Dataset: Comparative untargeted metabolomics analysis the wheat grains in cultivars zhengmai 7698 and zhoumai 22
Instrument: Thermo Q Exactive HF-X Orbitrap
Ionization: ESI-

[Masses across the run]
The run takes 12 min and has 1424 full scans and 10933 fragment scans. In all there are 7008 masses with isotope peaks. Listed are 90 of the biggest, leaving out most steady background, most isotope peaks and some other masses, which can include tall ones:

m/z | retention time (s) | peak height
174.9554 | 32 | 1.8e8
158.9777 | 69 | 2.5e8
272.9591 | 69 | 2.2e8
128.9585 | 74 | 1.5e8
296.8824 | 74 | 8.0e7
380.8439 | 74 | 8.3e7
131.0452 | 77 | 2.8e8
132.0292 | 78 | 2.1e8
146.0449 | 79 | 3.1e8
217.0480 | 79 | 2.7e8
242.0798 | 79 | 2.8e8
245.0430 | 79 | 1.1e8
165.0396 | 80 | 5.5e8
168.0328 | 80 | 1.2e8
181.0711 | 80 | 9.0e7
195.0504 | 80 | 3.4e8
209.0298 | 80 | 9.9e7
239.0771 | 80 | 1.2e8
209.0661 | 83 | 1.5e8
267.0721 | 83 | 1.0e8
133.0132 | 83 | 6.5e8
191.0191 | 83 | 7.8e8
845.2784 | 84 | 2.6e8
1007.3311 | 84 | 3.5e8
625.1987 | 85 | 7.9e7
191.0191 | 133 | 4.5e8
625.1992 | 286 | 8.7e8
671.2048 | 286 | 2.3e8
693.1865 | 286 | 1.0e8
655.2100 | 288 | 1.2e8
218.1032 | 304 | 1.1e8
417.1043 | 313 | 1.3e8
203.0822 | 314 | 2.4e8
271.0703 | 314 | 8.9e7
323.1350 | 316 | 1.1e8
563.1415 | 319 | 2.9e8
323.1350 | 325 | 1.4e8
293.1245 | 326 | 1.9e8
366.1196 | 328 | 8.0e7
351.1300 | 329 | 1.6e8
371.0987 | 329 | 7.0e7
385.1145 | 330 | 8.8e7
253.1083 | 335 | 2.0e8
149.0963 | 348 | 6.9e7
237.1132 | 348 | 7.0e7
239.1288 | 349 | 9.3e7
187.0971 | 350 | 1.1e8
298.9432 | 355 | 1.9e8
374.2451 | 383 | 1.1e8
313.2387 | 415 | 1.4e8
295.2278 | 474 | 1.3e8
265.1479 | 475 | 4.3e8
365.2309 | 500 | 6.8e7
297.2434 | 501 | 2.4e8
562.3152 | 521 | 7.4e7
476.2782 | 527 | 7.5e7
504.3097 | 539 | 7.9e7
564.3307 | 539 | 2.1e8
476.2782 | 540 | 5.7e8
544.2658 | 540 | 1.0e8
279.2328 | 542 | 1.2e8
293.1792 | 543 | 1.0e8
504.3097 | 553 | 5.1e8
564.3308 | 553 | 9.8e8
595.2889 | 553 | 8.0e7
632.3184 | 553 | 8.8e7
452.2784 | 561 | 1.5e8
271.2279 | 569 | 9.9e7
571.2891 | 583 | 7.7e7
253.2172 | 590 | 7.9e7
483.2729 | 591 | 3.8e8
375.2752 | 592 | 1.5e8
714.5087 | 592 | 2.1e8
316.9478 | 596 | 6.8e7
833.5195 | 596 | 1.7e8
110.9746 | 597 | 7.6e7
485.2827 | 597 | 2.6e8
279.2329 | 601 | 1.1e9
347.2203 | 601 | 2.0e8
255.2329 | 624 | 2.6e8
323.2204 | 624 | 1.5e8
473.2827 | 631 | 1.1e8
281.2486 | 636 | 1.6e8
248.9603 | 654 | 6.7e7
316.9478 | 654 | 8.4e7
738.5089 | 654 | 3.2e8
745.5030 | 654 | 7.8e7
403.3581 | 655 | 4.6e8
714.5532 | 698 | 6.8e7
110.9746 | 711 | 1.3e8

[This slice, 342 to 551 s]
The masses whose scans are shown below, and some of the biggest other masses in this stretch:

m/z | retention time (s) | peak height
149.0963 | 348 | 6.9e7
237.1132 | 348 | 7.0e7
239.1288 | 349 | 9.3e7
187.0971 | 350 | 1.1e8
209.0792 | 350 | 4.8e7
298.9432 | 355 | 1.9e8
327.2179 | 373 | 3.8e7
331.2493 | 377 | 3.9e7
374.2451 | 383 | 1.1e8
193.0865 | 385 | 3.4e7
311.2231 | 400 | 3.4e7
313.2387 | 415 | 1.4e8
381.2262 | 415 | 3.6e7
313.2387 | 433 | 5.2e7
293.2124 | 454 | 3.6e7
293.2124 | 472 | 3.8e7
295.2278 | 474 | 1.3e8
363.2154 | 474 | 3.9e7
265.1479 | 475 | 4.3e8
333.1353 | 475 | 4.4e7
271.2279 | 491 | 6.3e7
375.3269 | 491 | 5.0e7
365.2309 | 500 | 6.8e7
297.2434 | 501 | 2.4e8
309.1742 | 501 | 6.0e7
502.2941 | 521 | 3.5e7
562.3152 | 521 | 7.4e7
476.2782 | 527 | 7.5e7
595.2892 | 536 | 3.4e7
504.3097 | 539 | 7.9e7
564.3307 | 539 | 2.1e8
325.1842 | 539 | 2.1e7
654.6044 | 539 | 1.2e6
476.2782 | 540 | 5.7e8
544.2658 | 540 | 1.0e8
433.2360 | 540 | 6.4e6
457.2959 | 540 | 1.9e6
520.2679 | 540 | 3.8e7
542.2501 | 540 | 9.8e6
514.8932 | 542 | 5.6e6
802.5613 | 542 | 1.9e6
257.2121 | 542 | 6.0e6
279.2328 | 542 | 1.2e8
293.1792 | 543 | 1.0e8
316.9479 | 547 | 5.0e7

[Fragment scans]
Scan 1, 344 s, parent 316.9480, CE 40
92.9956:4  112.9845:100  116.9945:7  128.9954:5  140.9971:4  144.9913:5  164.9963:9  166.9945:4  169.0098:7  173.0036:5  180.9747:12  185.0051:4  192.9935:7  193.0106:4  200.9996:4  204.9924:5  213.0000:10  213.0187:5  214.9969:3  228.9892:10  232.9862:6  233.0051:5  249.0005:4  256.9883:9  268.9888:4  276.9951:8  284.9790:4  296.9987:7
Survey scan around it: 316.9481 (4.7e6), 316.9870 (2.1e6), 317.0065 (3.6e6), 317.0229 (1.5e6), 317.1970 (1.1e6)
Probably not a sample metabolite as such: salt cluster ion, C5HO6F6Na2-. A better scan would help confirm this. The spectrum may be mixed.

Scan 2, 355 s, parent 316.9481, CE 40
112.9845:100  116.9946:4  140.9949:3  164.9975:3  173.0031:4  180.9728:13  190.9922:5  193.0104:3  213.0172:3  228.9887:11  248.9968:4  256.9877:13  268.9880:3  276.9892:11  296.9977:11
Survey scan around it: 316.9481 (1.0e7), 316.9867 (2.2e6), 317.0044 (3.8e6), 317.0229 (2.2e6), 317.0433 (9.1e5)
Probably not a sample metabolite as such: salt cluster ion, C5HO6F6Na2-.

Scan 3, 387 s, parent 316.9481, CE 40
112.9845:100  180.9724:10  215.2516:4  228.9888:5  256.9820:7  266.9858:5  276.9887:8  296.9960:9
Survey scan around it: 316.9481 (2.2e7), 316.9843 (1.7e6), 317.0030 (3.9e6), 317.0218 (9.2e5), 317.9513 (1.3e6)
Probably not a sample metabolite as such: salt cluster ion, C5HO6F6Na2-.

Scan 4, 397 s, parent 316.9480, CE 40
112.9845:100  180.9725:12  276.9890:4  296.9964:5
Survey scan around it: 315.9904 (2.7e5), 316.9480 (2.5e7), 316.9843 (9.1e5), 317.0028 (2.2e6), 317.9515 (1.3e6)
Likely inorganic or metal-containing ion.

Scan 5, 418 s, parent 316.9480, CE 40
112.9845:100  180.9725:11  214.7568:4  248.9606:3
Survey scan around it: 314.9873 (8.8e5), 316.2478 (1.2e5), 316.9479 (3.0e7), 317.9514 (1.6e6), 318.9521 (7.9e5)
Probably not a sample metabolite as such: salt cluster ion, C5HO6F6Na2-.

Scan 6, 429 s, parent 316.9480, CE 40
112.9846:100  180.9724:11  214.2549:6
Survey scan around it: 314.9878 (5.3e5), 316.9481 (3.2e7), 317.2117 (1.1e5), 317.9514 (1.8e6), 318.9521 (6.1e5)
Probably not a sample metabolite as such: salt cluster ion, C5HO6F6Na2-.

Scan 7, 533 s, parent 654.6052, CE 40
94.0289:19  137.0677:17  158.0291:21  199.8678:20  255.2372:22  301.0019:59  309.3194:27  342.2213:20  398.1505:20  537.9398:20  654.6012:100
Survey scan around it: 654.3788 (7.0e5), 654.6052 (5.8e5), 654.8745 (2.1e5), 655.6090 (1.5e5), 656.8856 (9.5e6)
Ion formula probably C40H80NO5-. The spectrum may be mixed.

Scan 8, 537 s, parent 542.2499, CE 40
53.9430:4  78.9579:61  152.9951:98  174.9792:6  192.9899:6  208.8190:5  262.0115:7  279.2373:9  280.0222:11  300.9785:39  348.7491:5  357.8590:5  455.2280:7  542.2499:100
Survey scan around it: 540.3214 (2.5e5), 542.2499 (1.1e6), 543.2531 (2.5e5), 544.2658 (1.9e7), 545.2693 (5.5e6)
Lipid LPS 18:2 (C24H44NO9P, [M+Na-2H]-); chains and positions are not fixed. This ion alone may not settle the call.

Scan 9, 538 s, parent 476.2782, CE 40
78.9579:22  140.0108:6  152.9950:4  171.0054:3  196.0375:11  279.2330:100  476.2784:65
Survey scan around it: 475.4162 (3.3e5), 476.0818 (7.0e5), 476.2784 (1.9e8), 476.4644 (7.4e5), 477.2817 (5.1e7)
[M-H]- of LPE 18:2, C23H44NO7P (rule-based lipid annotation). The chain is known only by its carbons and double bonds.

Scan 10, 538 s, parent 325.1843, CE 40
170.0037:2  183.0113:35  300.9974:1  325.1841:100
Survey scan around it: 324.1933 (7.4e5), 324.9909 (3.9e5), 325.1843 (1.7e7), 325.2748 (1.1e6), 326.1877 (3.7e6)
Composition C18H29O3S-; not identified further. Class: Benzene and substituted derivatives.

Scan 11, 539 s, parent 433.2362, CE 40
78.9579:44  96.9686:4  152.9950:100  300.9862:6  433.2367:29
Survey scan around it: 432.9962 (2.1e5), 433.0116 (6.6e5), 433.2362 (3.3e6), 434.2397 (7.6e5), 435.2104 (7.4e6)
Composition C21H38O7P-; not identified further. Class: Glycerophospholipids.

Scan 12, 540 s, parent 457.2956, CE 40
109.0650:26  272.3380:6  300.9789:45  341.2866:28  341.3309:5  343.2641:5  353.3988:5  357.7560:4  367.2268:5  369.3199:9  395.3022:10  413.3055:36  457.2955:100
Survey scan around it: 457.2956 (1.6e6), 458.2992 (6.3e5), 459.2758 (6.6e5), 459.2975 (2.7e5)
Ion formula probably C28H41O5-.

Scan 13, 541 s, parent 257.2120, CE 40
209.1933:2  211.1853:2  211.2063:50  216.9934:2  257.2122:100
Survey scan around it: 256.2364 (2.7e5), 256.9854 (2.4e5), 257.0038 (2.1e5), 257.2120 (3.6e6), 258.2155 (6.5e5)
Neutral losses: CH2O2 to 211.2063. Formula candidates: C15H29O3- 0.94.

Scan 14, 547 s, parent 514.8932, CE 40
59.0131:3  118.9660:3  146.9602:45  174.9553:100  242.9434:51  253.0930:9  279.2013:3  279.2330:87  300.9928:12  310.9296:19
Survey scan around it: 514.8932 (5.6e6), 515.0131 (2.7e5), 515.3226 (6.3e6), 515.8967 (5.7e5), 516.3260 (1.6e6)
Likely inorganic or metal-containing ion. A better scan would help confirm this. The spectrum may be mixed.

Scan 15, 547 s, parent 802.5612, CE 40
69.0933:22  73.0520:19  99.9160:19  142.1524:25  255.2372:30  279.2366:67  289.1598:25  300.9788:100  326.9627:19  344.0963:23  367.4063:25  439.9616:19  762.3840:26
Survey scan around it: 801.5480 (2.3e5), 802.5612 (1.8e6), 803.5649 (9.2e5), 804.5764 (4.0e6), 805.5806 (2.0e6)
Composition C43H81NO10P-; not identified further. Some main peaks are unassigned, so the spectrum may be mixed.

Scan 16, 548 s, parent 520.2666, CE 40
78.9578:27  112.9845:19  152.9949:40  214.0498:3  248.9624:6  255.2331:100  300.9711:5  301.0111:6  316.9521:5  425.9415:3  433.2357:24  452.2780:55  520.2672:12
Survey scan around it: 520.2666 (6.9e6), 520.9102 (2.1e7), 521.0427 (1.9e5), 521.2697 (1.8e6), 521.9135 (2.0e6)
Appears at about the same time as scan 8, and together they fit one molecule, C24H44NO9P, as [M+Na-2H]- there and [M-H]- here. That would make the ion C24H43NO9P-.

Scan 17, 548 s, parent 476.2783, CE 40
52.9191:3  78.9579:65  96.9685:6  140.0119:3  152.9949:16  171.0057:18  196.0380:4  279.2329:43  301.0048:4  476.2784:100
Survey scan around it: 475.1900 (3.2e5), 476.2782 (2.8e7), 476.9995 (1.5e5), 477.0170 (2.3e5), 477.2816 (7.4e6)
LPE 18:2, C23H44NO7P, [M-H]-; lysophosphatidylethanolamine by its class-specific fragments.

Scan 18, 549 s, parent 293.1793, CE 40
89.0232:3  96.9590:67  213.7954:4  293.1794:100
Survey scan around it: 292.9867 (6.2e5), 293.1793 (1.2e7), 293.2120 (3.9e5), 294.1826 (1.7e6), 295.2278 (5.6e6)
Formula candidates: C14H29O4S- 0.88. If right, neutral C14H30O4S, [M-H]-.

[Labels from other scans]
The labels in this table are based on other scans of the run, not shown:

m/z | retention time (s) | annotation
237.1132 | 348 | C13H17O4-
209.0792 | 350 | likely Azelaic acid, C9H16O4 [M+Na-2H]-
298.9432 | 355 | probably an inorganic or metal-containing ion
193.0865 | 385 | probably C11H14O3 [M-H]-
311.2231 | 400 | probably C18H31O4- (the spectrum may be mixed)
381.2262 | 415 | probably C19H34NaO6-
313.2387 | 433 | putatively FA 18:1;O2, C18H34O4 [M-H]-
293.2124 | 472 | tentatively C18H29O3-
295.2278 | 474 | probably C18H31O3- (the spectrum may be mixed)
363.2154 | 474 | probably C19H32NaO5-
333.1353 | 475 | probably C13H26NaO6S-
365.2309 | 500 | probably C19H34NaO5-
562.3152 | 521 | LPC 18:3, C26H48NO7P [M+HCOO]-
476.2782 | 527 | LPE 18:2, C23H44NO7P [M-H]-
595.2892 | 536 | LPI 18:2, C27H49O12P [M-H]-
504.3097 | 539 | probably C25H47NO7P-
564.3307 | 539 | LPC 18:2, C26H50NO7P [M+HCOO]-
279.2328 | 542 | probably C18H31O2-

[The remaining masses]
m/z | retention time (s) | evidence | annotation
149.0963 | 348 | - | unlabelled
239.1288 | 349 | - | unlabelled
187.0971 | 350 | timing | probably [M-H]- of the molecule that gives 209.0792 (likely Azelaic acid)
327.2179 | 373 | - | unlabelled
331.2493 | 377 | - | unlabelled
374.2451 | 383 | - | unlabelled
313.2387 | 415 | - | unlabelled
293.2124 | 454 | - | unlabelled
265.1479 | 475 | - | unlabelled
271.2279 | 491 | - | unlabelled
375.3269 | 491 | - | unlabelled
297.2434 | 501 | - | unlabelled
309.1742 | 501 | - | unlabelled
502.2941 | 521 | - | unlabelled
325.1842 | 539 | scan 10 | C18H29O3S-
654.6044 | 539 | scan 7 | tentatively C40H80NO5- (the spectrum may be mixed)
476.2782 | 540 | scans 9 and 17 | LPE 18:2, C23H44NO7P [M-H]-
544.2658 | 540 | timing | probably [M-H+HCOONa]- of the molecule that gives 476.2782 (LPE 18:2)
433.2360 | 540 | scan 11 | C21H38O7P-
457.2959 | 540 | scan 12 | tentatively C28H41O5-
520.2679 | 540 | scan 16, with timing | probably [M-H]- of the molecule that gives 542.2501 (likely LPS 18:2)
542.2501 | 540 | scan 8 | likely LPS 18:2, C24H44NO9P [M+Na-2H]-
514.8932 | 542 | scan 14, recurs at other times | probably an inorganic or metal-containing ion (perhaps background, or a peak's tail)
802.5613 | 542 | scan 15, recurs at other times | probably C43H81NO10P- (the spectrum may be mixed) (perhaps background, or a peak's tail)
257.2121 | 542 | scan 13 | unlabelled
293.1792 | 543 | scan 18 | unlabelled
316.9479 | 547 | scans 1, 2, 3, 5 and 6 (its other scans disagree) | probably a salt cluster ion

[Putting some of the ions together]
- At 350 s, 2 masses probably come from one molecule, likely Azelaic acid (C9H16O4): 209.0792 [M+Na-2H]- and 187.0971 [M-H]-.
- At 540 s, 2 masses probably come from one molecule, LPE 18:2 (C23H44NO7P): 476.2782 [M-H]- and 544.2658 [M-H+HCOONa]-.
- At 540 s, 2 masses probably come from one molecule, likely LPS 18:2 (C24H44NO9P): 542.2501 [M+Na-2H]- and 520.2679 [M-H]-.